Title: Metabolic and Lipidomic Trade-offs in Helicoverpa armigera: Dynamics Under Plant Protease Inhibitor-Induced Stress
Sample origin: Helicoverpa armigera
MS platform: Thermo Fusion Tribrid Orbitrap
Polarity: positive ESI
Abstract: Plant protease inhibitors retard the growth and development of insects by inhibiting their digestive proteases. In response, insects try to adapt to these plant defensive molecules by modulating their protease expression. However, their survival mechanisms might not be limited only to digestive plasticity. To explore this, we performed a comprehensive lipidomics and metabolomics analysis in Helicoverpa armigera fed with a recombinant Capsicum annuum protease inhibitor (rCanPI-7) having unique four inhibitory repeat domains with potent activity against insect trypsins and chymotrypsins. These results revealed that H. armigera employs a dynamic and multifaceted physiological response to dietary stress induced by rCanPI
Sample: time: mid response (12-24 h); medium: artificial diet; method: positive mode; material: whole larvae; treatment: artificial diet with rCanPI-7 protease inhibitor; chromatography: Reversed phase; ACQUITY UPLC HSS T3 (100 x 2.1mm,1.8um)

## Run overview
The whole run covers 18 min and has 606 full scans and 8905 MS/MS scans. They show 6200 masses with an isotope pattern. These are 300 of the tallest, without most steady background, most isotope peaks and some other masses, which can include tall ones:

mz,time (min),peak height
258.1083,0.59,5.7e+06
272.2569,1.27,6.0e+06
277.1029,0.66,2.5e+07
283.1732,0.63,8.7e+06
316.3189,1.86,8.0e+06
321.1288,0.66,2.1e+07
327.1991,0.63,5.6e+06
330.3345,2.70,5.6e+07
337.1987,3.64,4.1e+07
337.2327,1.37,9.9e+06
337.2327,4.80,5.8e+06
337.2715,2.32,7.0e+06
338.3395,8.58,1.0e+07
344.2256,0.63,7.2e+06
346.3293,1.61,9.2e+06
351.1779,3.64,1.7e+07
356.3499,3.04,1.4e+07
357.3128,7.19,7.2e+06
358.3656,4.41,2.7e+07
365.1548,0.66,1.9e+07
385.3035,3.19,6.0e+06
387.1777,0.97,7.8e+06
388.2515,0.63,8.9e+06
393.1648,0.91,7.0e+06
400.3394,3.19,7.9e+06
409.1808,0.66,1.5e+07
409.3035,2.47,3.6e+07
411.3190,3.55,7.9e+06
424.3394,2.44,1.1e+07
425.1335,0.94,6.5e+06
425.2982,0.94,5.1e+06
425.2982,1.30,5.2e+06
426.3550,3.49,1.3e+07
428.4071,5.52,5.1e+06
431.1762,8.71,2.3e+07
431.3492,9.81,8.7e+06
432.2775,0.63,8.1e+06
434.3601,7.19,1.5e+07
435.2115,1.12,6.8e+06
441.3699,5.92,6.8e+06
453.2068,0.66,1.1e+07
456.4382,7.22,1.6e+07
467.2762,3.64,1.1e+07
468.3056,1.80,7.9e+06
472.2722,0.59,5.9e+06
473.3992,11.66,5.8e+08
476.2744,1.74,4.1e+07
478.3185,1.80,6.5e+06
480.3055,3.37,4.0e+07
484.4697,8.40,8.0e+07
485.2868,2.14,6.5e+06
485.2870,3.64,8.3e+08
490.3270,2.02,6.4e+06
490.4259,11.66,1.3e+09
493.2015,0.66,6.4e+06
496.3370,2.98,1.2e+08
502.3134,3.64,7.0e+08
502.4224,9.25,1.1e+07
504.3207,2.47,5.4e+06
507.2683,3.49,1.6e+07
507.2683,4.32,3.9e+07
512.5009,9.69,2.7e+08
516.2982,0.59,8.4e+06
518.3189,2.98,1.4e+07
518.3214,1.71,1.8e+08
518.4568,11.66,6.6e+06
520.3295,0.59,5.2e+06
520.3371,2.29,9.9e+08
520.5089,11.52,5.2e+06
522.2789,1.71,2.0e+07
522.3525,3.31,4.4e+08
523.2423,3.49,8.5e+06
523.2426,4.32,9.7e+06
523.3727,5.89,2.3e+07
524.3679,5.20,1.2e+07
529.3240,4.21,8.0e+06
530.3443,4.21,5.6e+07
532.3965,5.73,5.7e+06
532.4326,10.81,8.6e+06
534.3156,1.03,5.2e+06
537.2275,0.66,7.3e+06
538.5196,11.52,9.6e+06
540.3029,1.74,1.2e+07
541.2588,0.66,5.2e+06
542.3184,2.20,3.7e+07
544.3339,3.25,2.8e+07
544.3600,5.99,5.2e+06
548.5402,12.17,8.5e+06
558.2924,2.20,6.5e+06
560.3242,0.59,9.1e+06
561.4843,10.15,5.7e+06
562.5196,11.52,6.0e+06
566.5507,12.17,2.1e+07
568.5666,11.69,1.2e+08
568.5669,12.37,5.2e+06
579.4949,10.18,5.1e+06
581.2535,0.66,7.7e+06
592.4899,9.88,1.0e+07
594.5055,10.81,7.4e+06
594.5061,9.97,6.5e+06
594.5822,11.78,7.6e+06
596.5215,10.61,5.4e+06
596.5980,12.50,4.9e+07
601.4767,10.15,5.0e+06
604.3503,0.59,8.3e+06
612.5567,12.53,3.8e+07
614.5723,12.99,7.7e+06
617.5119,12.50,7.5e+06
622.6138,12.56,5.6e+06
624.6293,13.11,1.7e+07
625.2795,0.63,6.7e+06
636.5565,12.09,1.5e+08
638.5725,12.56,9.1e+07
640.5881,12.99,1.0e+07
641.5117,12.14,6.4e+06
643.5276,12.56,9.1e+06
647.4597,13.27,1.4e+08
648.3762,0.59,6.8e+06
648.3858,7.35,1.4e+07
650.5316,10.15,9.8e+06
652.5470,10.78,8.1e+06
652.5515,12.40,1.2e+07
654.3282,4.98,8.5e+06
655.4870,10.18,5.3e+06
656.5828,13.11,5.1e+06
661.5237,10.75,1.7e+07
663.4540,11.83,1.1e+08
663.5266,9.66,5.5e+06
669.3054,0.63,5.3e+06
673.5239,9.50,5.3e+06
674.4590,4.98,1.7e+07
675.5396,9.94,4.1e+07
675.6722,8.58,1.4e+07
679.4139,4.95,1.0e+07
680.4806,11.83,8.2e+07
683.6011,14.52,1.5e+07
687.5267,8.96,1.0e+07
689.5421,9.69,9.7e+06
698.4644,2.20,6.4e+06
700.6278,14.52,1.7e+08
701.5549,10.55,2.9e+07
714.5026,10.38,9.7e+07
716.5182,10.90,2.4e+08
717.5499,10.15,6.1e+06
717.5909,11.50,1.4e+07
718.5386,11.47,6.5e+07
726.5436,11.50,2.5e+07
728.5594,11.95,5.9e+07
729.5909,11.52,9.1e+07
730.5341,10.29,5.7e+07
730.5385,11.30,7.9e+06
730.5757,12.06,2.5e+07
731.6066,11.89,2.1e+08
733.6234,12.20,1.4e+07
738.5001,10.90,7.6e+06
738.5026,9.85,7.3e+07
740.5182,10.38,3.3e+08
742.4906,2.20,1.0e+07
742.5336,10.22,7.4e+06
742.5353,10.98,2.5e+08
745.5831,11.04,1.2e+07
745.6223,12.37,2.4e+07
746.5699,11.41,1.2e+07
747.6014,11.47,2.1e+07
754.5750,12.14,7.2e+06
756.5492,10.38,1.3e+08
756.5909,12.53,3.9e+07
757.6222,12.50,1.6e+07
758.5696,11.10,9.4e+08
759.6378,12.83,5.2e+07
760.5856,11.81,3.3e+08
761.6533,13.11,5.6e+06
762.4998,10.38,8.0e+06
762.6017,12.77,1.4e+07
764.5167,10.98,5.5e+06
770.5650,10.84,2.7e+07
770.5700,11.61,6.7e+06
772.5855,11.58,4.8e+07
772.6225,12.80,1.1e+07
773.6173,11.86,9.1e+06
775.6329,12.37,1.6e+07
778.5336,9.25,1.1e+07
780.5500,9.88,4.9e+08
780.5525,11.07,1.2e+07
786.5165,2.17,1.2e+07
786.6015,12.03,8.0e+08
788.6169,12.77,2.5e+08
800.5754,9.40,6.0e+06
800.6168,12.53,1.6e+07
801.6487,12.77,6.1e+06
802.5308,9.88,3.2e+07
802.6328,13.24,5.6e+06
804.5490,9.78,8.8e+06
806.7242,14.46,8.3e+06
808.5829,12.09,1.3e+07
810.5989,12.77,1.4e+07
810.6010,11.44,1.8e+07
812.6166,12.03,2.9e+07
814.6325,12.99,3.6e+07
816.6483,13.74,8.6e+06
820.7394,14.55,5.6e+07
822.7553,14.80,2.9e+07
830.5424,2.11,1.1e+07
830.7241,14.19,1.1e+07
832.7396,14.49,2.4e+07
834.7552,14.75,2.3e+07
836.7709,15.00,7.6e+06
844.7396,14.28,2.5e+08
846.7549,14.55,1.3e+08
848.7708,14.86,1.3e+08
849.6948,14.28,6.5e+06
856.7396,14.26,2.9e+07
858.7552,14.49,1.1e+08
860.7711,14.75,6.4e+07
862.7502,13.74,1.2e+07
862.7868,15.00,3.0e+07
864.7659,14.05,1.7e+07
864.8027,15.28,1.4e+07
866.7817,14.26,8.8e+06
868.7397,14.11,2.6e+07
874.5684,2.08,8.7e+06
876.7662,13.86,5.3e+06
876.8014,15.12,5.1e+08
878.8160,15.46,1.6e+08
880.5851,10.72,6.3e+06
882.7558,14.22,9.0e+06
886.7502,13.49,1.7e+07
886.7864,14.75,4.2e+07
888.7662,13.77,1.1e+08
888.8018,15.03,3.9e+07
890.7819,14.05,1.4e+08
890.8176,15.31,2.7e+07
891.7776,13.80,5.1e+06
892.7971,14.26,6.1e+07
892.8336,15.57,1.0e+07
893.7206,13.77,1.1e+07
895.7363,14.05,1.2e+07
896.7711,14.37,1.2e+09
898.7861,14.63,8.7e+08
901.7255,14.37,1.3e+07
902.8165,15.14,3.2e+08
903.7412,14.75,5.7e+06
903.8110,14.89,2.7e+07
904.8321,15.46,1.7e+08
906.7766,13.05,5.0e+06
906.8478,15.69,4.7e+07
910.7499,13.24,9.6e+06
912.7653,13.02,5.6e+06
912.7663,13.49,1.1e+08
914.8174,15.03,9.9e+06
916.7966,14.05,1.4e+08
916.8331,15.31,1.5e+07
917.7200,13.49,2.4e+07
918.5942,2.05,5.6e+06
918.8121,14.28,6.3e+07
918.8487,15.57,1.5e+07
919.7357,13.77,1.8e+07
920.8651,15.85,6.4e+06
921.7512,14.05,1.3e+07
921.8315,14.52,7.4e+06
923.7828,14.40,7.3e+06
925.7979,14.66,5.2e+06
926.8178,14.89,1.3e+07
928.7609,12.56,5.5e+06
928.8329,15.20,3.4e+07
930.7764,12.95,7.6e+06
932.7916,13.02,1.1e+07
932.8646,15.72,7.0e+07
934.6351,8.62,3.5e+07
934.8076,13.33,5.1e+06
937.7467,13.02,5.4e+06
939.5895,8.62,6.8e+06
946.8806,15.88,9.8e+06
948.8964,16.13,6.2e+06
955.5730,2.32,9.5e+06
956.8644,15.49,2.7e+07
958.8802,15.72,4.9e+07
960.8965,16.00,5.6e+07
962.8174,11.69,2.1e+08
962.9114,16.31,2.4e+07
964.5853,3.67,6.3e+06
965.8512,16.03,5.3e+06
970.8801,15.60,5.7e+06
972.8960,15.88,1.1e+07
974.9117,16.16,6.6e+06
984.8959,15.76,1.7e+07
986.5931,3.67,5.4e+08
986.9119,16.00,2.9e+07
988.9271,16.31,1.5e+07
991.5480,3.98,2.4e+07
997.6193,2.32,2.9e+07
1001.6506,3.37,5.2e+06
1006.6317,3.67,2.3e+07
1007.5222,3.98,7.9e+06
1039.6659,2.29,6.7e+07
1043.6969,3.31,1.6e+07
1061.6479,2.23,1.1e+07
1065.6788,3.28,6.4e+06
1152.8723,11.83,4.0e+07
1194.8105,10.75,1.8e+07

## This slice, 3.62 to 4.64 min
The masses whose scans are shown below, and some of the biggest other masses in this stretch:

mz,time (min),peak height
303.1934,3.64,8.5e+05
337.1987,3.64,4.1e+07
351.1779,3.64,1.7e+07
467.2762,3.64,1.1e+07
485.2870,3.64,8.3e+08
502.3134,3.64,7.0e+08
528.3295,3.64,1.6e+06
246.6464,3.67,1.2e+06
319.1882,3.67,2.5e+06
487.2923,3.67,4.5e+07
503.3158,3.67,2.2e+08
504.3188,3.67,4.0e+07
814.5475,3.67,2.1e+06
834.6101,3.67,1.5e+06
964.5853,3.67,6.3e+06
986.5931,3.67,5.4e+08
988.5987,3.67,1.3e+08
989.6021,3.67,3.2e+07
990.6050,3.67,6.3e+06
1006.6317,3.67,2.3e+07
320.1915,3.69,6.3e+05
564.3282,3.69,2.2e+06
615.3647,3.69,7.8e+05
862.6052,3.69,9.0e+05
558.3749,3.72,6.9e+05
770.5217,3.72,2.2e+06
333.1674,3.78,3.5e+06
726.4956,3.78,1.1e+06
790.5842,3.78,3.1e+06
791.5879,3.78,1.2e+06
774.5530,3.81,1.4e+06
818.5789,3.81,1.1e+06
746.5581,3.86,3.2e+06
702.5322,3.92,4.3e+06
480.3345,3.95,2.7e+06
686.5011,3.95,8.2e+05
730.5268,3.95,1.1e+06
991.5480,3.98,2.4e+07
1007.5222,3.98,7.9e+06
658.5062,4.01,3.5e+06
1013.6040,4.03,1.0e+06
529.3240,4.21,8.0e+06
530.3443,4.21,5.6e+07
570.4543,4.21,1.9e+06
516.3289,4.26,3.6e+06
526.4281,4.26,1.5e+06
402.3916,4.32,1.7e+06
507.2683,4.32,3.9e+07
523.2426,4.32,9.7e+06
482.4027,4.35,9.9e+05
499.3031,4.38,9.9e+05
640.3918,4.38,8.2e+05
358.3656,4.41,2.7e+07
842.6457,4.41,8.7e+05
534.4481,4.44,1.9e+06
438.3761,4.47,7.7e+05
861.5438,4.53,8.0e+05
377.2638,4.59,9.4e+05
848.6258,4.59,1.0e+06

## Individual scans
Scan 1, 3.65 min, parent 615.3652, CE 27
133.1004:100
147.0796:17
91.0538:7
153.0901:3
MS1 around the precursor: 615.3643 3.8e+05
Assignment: By mass alone: 133.1004 C10H13+, 91.0538 C7H7+. No formula scored well. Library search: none.

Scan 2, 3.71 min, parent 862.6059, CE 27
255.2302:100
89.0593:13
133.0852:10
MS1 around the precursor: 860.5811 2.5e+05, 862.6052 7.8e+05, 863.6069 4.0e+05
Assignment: Peaks explained: 255.2302 C16H31O2+, 133.0852 C6H13O3+, 89.0593 C4H9O2+. [M+NH4]+ of C42H84O16; probably CCCCCCCCCCCCCC(=O)OCCOCCOCCOCCOCCOCCOCCOCCOCCOCCOCCOCCOCCOCCO or a near isomer. Class: Fatty Acyls.

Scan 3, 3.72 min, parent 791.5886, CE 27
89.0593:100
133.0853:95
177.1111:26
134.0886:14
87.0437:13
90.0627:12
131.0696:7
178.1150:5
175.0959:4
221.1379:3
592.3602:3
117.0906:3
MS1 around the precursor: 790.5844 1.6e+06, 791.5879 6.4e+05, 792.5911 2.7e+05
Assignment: Likely formula C39H80O14 ([M+NH4]+, ion C39H84NO14+). Class: Organooxygen compounds. What was isolated is the M+1 isotope of that ion.

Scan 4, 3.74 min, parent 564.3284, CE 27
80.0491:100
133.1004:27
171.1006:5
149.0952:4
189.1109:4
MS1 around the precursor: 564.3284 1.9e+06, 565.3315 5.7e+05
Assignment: Tentative composition C25H52NNaO9P+. Another ion of the same compound would help confirm this.

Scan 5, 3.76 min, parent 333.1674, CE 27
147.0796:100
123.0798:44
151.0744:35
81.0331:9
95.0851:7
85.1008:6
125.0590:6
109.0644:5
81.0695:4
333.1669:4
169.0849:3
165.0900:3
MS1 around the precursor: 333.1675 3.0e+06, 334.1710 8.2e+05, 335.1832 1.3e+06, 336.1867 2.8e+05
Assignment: Tentative composition C19H25O5+. Another ion of the same compound would help confirm this.

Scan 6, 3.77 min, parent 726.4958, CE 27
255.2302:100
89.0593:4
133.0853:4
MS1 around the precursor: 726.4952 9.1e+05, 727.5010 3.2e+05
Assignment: Tentative formulas, best first: C43H68NO8+ 0.14. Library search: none.

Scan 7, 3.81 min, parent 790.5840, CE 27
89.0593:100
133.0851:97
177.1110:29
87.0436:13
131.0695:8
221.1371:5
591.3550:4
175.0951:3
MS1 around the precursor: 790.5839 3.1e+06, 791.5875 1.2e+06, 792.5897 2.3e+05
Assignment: Peaks explained: 133.0851 C6H13O3+, 89.0593 C4H9O2+. Likely formula C39H80O14 ([M+NH4]+, ion C39H84NO14+). Class: Organooxygen compounds.

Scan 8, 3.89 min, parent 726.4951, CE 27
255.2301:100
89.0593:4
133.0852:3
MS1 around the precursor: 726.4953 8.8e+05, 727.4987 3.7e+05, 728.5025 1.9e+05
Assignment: Tentative composition C34H73NNaO13+. Another ion of the same compound would help confirm this.

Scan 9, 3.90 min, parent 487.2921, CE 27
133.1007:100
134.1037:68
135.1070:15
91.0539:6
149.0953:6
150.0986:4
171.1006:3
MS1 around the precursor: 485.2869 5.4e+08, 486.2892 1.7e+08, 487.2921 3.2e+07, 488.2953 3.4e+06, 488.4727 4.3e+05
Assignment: By mass alone: 133.1007 C10H13+, 91.0539 C7H7+. No formula scored well. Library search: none.

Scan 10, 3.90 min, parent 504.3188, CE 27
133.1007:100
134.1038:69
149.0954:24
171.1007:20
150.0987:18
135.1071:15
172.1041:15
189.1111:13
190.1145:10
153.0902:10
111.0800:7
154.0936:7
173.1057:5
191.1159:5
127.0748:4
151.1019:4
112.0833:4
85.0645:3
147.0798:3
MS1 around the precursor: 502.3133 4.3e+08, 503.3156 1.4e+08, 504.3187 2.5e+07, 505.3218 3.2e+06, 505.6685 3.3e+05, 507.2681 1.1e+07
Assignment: Tentatively CCCc1ccc(C2OC(C(O)CO)C3OC(c4ccc(CCC)cc4)OC(CCC)C3O2)cc1 (C29H40O6, [M+NH4]+). What was isolated is the M+2 isotope of that ion.

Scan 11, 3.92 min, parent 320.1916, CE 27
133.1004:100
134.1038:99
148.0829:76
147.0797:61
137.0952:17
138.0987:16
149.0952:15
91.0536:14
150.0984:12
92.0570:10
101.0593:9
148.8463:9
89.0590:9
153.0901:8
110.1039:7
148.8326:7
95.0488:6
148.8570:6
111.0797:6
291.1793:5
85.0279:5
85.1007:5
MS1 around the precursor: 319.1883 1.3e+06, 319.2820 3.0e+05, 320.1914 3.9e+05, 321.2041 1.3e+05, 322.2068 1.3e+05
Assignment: By mass alone: 133.1004 C10H13+, 91.0536 C7H7+, 89.0590 C4H9O2+, 85.1007 C6H13+, 85.0279 C4H5O2+. No formula scored well. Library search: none.

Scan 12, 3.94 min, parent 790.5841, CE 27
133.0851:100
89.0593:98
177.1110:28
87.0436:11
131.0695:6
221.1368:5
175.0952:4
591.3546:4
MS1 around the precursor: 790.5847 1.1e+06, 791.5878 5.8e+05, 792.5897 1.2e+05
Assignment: Assigned ions: 177.1110 C8H17O4+, 133.0851 C6H13O3+, 89.0593 C4H9O2+, 87.0436 C4H7O2+. Likely formula C39H80O14 ([M+NH4]+, ion C39H84NO14+). Class: Organooxygen compounds.

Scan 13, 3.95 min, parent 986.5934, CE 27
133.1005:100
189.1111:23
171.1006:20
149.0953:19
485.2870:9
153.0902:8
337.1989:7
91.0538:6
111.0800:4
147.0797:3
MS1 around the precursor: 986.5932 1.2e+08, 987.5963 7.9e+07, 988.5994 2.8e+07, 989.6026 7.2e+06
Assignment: [2M+NH4]+ of C29H40O6, probably CCCc1ccc(C2OC(C(O)CO)C3OC(c4ccc(CCC)cc4)OC(CCC)C3O2)cc1. Another ion of the same compound would help confirm this.

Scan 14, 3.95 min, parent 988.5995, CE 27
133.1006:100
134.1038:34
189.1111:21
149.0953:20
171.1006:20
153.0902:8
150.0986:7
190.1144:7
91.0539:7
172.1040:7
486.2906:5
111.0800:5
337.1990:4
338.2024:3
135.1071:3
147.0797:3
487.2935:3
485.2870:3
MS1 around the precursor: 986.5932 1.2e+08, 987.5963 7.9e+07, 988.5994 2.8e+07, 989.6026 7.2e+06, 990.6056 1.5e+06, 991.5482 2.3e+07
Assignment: By mass alone: 133.1006 C10H13+, 91.0539 C7H7+. No formula scored well. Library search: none.

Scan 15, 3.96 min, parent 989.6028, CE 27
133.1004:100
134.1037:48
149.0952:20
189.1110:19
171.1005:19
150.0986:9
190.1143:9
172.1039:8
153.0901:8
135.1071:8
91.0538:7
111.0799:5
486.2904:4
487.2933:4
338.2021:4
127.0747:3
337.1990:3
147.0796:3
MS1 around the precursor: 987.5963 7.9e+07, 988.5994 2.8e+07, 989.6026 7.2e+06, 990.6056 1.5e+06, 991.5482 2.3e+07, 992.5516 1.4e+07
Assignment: By mass alone: 133.1004 C10H13+, 91.0538 C7H7+. No formula scored well. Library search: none.

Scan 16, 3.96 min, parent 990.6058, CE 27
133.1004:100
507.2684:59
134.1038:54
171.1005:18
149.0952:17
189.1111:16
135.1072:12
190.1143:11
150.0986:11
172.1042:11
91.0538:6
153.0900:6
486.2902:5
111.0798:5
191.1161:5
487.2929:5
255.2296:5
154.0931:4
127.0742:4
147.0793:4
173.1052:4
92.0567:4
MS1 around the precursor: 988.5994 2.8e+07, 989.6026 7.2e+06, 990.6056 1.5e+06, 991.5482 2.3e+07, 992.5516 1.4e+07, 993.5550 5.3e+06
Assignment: By mass alone: 133.1004 C10H13+, 91.0538 C7H7+. No formula scored well. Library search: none.

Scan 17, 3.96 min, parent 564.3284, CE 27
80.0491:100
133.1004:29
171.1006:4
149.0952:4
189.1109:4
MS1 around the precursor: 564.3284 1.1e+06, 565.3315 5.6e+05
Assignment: Tentative composition C25H52NNaO9P+. Another ion of the same compound would help confirm this.

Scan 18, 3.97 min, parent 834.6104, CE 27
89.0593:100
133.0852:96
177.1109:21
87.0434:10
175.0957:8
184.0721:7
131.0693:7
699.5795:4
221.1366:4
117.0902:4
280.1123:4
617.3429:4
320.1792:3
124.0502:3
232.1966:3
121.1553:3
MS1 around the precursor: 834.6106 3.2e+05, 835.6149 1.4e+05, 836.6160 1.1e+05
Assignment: Assigned product ions: 177.1109 C8H17O4+, 133.0852 C6H13O3+, 89.0593 C4H9O2+, 87.0434 C4H7O2+. [M+NH4]+ of C41H84O15; a weak lead is CCCCCCCCCCCCCOCCOCCOCCOCCOCCOCCOCCOCCOCCOCCOCCOCCOCCOCCO or something close to it.

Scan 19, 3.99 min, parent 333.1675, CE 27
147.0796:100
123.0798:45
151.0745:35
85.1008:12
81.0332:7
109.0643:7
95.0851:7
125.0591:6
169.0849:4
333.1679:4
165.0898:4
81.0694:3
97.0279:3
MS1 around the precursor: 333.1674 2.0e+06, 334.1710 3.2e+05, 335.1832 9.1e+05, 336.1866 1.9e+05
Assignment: Tentative composition C19H25O5+. Another ion of the same compound would help confirm this.

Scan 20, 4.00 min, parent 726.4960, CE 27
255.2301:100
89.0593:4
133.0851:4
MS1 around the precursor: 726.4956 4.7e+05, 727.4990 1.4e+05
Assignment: Tentative formulas, best first: C43H68NO8+ 0.09. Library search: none.

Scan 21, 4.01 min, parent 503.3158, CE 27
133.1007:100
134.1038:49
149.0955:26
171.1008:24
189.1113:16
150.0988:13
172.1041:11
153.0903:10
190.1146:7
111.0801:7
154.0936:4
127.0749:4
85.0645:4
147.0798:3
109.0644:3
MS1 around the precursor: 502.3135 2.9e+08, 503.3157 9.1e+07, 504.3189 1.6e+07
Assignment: [M+NH4]+ of C29H40O6, probably CCCc1ccc(C2OC(C(O)CO)C3OC(c4ccc(CCC)cc4)OC(CCC)C3O2)cc1. What was isolated is the M+1 isotope of that ion.

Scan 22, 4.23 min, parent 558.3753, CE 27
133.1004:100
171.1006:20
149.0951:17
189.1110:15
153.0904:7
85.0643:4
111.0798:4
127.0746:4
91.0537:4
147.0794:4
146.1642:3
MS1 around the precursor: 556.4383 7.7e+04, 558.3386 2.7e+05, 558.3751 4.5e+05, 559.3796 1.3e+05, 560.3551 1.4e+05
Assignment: By mass alone: 133.1004 C10H13+. Tentative formulas, best first: C28H52N3O8+ 0.14. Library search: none.

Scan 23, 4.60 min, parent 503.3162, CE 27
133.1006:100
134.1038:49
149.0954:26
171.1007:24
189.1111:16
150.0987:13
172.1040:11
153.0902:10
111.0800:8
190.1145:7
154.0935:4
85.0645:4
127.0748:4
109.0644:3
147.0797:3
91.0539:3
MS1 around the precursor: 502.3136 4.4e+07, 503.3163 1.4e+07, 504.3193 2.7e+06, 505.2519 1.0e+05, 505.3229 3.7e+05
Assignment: [M+NH4]+ of C29H40O6, probably CCCc1ccc(C2OC(C(O)CO)C3OC(c4ccc(CCC)cc4)OC(CCC)C3O2)cc1. What was isolated is the M+1 isotope of that ion.

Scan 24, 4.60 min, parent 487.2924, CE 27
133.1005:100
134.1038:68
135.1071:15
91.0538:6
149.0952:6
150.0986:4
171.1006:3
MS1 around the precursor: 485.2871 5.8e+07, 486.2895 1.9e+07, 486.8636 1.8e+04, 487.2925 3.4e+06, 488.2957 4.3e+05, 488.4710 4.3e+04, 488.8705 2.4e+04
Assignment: By mass alone: 133.1005 C10H13+, 91.0538 C7H7+. No formula scored well. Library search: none.

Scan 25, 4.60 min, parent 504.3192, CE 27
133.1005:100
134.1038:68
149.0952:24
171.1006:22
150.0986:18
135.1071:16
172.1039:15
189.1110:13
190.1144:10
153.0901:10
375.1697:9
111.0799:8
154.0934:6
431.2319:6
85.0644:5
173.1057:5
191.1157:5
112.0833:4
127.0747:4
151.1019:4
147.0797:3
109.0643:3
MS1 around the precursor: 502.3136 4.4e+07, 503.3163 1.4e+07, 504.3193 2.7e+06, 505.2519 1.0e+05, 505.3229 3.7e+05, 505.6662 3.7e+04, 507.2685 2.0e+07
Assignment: Tentatively CCCc1ccc(C2OC(C(O)CO)C3OC(c4ccc(CCC)cc4)OC(CCC)C3O2)cc1 (C29H40O6, [M+NH4]+). What was isolated is the M+2 isotope of that ion.

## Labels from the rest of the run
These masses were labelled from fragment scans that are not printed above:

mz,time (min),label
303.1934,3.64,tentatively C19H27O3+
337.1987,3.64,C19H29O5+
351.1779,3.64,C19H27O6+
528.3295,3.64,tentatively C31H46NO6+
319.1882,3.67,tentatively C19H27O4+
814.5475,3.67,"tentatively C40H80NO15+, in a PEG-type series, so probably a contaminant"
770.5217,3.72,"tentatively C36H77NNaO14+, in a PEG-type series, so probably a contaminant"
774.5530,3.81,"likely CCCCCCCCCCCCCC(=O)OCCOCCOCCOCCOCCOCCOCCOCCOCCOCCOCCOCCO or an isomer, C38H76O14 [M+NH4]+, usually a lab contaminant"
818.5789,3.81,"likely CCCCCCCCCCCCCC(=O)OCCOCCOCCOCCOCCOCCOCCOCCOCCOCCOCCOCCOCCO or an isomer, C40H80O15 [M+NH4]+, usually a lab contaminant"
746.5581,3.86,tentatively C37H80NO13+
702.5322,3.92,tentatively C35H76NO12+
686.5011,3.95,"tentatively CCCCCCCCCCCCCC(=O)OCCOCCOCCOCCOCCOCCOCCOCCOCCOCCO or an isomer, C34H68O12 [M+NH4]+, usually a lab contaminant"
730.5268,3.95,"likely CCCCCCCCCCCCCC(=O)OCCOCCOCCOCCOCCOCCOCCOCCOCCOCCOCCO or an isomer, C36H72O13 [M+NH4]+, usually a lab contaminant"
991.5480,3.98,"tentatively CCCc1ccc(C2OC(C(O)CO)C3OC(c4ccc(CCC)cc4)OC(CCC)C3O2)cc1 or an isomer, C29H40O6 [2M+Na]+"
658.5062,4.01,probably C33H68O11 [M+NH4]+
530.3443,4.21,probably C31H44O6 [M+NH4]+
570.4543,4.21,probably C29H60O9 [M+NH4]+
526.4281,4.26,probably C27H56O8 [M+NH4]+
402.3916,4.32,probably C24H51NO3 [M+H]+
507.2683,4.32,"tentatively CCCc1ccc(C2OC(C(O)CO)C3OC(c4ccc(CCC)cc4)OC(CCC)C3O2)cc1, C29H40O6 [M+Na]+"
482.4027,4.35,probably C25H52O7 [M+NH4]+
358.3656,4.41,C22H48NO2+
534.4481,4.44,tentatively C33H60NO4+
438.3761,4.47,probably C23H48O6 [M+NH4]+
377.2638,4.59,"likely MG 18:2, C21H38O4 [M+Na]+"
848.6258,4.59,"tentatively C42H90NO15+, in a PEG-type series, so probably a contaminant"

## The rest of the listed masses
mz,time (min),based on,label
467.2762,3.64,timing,probably [M+H-H2O]+ of the molecule that gives 986.5931 (C29H40O6)
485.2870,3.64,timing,probably [M+H]+ of the molecule that gives 986.5931 (C29H40O6)
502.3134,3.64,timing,probably [M+NH4]+ of the molecule that gives 986.5931 (C29H40O6)
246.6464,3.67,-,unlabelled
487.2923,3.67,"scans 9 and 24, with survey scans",probably an isotope peak of 485.2870
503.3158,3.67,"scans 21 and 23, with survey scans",probably an isotope peak of 502.3134
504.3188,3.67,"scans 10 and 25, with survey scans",probably an isotope peak of 502.3134
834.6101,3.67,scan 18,"tentatively CCCCCCCCCCCCCOCCOCCOCCOCCOCCOCCOCCOCCOCCOCCOCCOCCOCCOCCO or an isomer, C41H84O15 [M+NH4]+, usually a lab contaminant"
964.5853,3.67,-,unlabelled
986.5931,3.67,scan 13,"likely CCCc1ccc(C2OC(C(O)CO)C3OC(c4ccc(CCC)cc4)OC(CCC)C3O2)cc1, C29H40O6 [2M+NH4]+"
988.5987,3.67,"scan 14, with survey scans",probably an isotope peak of 986.5931
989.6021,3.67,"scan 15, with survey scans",probably an isotope peak of 986.5931
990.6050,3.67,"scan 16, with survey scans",probably an isotope peak of 986.5931
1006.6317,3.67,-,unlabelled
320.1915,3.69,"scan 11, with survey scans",probably an isotope peak of 319.1882
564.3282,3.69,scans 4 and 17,tentatively C25H52NNaO9P+
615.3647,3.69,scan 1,unlabelled
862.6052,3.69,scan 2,"likely CCCCCCCCCCCCCC(=O)OCCOCCOCCOCCOCCOCCOCCOCCOCCOCCOCCOCCOCCOCCO or an isomer, C42H84O16 [M+NH4]+, usually a lab contaminant"
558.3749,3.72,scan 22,unlabelled
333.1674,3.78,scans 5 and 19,tentatively C19H25O5+
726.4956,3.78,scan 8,"tentatively C34H73NNaO13+, in a PEG-type series, so probably a contaminant"
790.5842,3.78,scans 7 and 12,probably C39H80O14 [M+NH4]+
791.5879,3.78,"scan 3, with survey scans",probably an isotope peak of 790.5842
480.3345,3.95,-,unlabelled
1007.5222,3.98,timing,probably [2M+K]+ of the molecule that gives 991.5480 (C29H40O6)
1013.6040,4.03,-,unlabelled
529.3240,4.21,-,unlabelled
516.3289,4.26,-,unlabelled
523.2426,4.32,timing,probably [M+K]+ of the molecule that gives 507.2683 (C29H40O6)
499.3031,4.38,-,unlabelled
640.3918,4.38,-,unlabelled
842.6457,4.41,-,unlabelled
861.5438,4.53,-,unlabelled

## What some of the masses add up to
- At 3.67 min, 4 masses probably come from one molecule, likely CCCc1ccc(C2OC(C(O)CO)C3OC(c4ccc(CCC)cc4)OC(CCC)C3O2)cc1 (C29H40O6): 986.5931 [2M+NH4]+, 485.2870 [M+H]+, 502.3134 [M+NH4]+ and 467.2762 [M+H-H2O]+.
- At 3.98 min, 2 masses probably come from one molecule, tentatively CCCc1ccc(C2OC(C(O)CO)C3OC(c4ccc(CCC)cc4)OC(CCC)C3O2)cc1 or an isomer (C29H40O6): 991.5480 [2M+Na]+ and 1007.5222 [2M+K]+.
- At 4.32 min, 2 masses probably come from one molecule, tentatively CCCc1ccc(C2OC(C(O)CO)C3OC(c4ccc(CCC)cc4)OC(CCC)C3O2)cc1 (C29H40O6): 507.2683 [M+Na]+ and 523.2426 [M+K]+.